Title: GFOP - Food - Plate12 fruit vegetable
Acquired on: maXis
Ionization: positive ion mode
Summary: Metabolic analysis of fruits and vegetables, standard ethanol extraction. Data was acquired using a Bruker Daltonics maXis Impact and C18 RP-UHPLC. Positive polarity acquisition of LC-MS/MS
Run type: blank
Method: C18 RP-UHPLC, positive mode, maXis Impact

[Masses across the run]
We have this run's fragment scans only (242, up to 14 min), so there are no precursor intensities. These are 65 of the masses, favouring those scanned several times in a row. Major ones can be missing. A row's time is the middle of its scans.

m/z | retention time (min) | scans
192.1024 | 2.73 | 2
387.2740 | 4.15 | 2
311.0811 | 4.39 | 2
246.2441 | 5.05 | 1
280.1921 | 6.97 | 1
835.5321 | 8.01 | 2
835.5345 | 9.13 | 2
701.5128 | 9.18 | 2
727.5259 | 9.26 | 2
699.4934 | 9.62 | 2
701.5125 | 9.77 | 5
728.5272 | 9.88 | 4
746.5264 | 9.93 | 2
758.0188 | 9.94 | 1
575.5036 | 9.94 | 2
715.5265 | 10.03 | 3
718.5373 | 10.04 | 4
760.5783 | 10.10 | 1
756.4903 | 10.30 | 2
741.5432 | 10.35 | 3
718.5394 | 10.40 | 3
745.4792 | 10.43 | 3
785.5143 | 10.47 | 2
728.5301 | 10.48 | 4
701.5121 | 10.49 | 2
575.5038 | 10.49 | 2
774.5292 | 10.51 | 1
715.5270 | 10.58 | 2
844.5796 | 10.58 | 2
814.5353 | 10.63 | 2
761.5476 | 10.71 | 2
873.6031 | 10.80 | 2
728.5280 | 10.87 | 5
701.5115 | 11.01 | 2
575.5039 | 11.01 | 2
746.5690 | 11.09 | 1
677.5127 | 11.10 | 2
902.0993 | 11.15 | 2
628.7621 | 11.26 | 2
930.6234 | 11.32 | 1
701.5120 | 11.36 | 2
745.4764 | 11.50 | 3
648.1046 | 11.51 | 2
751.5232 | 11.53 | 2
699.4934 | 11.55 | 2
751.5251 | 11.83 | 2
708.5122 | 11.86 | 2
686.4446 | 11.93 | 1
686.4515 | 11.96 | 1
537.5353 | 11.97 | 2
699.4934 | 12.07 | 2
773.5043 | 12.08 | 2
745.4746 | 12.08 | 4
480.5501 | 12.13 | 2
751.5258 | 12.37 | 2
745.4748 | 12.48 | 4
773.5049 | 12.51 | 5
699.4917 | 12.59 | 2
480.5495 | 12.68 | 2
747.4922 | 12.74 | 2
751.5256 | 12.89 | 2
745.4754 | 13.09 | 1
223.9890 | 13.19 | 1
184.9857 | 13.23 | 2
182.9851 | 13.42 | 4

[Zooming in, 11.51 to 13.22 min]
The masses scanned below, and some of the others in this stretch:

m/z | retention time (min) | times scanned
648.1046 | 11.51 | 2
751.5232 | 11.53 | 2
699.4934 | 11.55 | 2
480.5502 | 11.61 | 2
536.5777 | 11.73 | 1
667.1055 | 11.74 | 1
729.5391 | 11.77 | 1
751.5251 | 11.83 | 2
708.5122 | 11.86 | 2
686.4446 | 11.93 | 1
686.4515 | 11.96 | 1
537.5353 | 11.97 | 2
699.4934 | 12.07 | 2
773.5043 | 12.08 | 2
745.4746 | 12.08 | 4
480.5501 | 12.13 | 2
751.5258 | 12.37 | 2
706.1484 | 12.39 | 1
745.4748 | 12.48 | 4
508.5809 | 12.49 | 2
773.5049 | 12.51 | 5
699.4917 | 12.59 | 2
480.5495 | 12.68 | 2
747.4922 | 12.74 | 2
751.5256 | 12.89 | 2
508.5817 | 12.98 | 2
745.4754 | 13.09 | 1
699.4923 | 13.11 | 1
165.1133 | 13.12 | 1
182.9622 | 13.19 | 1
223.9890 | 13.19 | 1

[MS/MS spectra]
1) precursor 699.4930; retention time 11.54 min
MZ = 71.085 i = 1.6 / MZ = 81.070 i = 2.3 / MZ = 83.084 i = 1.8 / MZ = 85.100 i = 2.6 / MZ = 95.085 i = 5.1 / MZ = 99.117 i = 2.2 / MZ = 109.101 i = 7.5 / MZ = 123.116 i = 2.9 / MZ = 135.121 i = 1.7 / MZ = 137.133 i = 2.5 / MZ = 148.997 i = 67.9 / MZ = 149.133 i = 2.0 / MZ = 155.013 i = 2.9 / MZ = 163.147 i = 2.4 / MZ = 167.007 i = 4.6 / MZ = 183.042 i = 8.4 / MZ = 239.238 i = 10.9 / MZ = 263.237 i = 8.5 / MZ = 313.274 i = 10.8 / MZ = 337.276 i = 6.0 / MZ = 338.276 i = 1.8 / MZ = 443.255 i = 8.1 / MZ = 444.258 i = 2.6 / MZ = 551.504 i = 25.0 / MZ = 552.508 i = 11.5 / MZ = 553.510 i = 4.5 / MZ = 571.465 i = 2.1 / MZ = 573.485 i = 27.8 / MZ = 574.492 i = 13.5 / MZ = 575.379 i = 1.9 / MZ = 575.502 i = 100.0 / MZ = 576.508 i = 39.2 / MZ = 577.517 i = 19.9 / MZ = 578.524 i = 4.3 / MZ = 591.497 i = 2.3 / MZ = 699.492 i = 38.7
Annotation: Tentative composition C37H73NaO8P+.
Candidates for C37H73O8P [M+Na]+, with the chance of each: 1,2-dipalmitoyl-glycero-3-phosphoethanol, CCCCCCCCCCCCCCCC(=O)OCC(COP(=O)(O)OCC)OC(=O)CCCCCCCCCCCCCCC, p=24%; CCCCCCCCCCCCCCCC(=O)OCC(COP(=O)(OC)OC)OC(=O)CCCCCCCCCCCCCCC, p=18%; not listed, p=58%
Annotated peaks: 95.085 C7H11+; 109.101 C8H13+; 167.007 C2H9NaO5P+; 239.238 C16H31O+; 263.237 C18H31O+; 313.274 C19H37O3+; 443.255 C21H41NaO6P+; 573.485 C35H66NaO4+; 577.517 C35H70NaO4+; 699.492 C37H73NaO8P+ (precursor)

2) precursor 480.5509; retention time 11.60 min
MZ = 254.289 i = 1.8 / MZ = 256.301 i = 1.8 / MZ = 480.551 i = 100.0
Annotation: The ion is C33H70N+.
Candidates for C33H69N [M+H]+, with the chance of each: N-hexadecyl-N-methylhexadecan-1-amine, CCCCCCCCCCCCCCCCN(C)CCCCCCCCCCCCCCCC, p=16%; N-methyl-N-(14-methylpentadecyl)hexadecan-1-amine, CCCCCCCCCCCCCCCCN(C)CCCCCCCCCCCCCC(C)C, p=3%; not listed, p=81%
Annotated peaks: 256.301 C17H38N+; 480.551 C33H70N+ (precursor)

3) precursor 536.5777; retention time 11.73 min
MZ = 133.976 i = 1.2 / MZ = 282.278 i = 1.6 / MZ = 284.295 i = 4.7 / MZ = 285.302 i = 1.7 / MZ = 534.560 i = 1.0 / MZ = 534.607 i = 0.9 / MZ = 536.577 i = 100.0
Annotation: Tentatively N-octadecyloctadecanamide, CCCCCCCCCCCCCCCCCCNC(=O)CCCCCCCCCCCCCCCCC or a related isomer (C36H73NO, [M+H]+).
Annotated peaks: 282.278 C18H36NO+; 284.295 C18H38NO+; 536.577 C36H74NO+ (precursor)

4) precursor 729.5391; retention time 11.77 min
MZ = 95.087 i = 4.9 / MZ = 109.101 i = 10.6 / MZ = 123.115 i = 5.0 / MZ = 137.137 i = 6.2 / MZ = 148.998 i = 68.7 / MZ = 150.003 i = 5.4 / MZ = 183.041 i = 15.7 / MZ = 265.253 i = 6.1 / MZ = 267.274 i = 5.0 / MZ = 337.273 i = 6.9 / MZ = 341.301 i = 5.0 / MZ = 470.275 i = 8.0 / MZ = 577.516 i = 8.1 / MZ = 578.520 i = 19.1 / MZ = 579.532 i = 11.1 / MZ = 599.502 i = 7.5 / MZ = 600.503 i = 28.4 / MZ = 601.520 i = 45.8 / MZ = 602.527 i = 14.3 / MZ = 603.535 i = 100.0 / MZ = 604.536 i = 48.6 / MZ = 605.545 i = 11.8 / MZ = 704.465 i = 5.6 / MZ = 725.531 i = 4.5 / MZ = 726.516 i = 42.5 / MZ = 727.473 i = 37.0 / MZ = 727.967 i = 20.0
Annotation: Likely formula C41H77O8P ([M+H]+, ion C41H78O8P+).
Annotated peaks: 95.087 C7H11+; 109.101 C8H13+; 183.041 C5H12O5P+; 265.253 C18H33O+; 337.273 C21H37O3+; 577.516 C37H69O4+; 579.532 C37H71O4+; 599.502 C39H67O4+; 601.520 C39H69O4+; 602.527 C39H70O4+•; 603.535 C39H71O4+

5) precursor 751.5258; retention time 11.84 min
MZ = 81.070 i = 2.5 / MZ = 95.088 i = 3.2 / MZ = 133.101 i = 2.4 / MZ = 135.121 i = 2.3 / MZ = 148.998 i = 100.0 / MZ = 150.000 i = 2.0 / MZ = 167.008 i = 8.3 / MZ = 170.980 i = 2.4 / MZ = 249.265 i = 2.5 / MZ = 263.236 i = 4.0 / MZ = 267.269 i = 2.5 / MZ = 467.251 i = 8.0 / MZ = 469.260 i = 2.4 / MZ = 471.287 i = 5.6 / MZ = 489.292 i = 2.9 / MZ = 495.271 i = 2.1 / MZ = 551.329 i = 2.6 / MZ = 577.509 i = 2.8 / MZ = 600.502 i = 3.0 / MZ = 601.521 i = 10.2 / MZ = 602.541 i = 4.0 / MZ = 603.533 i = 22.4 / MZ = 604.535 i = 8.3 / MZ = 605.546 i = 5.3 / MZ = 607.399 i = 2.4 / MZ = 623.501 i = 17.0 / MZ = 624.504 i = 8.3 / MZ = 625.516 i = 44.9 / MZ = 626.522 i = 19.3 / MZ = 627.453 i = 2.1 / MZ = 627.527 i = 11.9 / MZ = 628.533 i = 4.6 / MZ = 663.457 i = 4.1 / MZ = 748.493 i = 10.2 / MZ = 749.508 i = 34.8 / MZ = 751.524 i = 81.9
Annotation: Appears at about the same time as scan 4, and the two masses fit one molecule, C41H77O8P, as [M+H]+ there and [M+Na]+ here. So this ion is probably C41H77NaO8P+.
Annotated peaks: 167.008 C2H9NaO5P+; 467.251 C23H41NaO6P+; 601.521 C39H69O4+; 751.524 C41H77NaO8P+ (precursor)

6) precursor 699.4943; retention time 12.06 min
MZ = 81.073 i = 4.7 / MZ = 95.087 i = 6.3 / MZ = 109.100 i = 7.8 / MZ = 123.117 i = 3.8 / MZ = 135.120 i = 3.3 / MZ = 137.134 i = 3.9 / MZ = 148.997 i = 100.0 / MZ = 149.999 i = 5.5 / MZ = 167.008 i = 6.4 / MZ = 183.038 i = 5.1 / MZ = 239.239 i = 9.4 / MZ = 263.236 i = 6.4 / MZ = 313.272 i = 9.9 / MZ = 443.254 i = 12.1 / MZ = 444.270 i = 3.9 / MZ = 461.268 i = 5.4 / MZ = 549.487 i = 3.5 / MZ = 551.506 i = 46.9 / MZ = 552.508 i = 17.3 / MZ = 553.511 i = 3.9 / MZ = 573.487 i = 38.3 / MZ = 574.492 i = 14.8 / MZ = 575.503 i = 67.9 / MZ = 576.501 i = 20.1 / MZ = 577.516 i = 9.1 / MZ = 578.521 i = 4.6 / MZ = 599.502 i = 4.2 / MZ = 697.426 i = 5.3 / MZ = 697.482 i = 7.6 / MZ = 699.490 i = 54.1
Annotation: Likely formula C37H73O8P ([M+Na]+, ion C37H73NaO8P+).
Annotated peaks: 95.087 C7H11+; 109.100 C8H13+; 167.008 C2H9NaO5P+; 313.272 C19H37O3+; 443.254 C21H41NaO6P+; 461.268 C23H42O7P+; 551.506 C35H67O4+; 573.487 C35H66NaO4+; 577.516 C35H70NaO4+; 699.490 C37H73NaO8P+ (precursor)

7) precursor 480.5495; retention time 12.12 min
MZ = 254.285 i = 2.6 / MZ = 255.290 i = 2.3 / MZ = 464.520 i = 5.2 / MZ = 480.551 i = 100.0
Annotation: Tentative composition C33H70N+.
Annotated peaks: 254.285 C17H36N+; 464.520 C32H66N+; 480.551 C33H70N+ (precursor)

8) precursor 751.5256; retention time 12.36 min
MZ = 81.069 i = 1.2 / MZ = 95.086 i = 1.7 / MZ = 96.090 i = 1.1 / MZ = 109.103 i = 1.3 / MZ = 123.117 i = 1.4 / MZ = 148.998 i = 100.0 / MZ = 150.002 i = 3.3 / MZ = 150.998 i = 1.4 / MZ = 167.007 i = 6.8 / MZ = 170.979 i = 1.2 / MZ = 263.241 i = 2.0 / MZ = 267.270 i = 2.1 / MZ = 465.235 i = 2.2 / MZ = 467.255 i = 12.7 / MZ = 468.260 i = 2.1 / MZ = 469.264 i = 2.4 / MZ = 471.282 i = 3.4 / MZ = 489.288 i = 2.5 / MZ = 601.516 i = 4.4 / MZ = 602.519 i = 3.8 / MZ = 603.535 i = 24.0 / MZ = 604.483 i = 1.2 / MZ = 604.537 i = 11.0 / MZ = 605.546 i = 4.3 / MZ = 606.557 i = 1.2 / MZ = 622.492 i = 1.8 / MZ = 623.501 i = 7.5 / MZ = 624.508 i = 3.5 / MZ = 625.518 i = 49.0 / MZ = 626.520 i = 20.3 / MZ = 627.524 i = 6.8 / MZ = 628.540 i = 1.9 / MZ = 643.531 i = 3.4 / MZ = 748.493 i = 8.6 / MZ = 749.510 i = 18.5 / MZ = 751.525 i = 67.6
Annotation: Likely formula C41H77O8P ([M+Na]+, ion C41H77NaO8P+).
Annotated peaks: 167.007 C2H9NaO5P+; 467.255 C23H41NaO6P+; 751.525 C41H77NaO8P+ (precursor)

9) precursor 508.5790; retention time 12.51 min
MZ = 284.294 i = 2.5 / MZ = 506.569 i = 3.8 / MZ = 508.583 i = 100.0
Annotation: Tentative composition C35H74N+. This scan alone may not settle the call.

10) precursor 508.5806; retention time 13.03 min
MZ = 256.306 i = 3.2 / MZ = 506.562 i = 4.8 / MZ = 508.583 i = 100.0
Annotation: The ion is C35H74N+. This scan alone may not settle the call.

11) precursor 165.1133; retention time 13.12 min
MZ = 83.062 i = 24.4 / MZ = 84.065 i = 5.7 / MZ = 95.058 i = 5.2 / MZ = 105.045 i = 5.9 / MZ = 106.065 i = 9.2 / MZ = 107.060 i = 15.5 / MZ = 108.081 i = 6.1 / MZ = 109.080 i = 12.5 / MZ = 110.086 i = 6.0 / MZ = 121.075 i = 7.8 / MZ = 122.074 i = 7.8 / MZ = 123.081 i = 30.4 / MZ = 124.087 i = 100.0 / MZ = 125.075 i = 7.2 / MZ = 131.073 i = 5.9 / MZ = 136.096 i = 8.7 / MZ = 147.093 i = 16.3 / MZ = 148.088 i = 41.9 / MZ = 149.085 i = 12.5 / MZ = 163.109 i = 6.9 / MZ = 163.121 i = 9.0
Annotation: The ion is C8H13N4+. This scan alone may not settle the call.

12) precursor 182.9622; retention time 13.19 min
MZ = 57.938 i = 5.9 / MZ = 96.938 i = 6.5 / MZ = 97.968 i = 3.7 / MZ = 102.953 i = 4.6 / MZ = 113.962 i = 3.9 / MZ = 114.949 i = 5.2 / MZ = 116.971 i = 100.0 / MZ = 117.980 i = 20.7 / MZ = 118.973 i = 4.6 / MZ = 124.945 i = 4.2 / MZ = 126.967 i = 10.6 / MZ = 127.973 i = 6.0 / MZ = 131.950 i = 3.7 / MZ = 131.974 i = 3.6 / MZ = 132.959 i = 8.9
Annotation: Likely inorganic or metal-containing ion.

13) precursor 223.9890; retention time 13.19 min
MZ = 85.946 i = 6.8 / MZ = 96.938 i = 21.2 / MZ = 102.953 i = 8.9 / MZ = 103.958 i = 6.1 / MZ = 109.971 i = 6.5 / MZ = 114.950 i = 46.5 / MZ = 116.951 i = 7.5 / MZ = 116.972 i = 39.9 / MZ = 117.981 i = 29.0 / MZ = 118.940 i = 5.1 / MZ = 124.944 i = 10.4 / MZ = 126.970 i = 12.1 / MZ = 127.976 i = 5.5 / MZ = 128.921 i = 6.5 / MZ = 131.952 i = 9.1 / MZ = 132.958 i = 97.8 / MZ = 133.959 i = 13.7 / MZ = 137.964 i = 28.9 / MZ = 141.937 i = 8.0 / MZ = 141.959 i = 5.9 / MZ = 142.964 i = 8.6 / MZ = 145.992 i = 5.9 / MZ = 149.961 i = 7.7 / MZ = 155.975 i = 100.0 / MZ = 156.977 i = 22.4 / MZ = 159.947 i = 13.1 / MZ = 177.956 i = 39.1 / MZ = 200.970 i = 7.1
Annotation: Likely inorganic or metal-containing ion.

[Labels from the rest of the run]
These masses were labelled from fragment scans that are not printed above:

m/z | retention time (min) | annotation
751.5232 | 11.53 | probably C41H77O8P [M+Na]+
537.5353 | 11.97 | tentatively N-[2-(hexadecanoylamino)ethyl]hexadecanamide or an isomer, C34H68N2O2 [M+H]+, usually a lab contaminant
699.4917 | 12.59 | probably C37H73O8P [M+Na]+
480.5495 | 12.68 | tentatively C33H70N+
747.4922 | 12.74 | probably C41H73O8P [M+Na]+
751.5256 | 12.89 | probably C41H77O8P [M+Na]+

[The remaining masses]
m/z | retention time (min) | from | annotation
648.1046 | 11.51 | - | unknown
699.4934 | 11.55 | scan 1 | tentatively C37H73NaO8P+
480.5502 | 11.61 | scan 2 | C33H70N+
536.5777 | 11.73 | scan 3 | tentatively N-octadecyloctadecanamide or an isomer, C36H73NO [M+H]+, usually a lab contaminant
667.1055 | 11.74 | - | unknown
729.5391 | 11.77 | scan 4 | probably C41H77O8P [M+H]+
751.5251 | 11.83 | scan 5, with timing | probably [M+Na]+ of the molecule that gives 729.5391 (C41H77O8P)
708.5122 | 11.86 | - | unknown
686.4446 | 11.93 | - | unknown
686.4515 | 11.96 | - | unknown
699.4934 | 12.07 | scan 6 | probably C37H73O8P [M+Na]+
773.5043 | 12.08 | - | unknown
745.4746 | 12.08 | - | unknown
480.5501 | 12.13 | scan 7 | tentatively C33H70N+
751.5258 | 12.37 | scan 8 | probably C41H77O8P [M+Na]+
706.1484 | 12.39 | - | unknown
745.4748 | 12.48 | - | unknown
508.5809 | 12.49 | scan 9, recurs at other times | tentatively C35H74N+ (perhaps background, or a peak's tail)
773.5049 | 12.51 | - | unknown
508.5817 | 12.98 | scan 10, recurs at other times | probably C35H74N+ (perhaps background, or a peak's tail)
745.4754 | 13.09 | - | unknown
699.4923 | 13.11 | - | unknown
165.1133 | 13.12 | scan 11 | probably C8H13N4+
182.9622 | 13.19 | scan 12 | probably an inorganic or metal-containing ion
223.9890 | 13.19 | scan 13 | probably an inorganic or metal-containing ion

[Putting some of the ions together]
- At 11.77 min, 2 masses probably come from one molecule, C41H77O8P: 729.5391 [M+H]+ and 751.5251 [M+Na]+.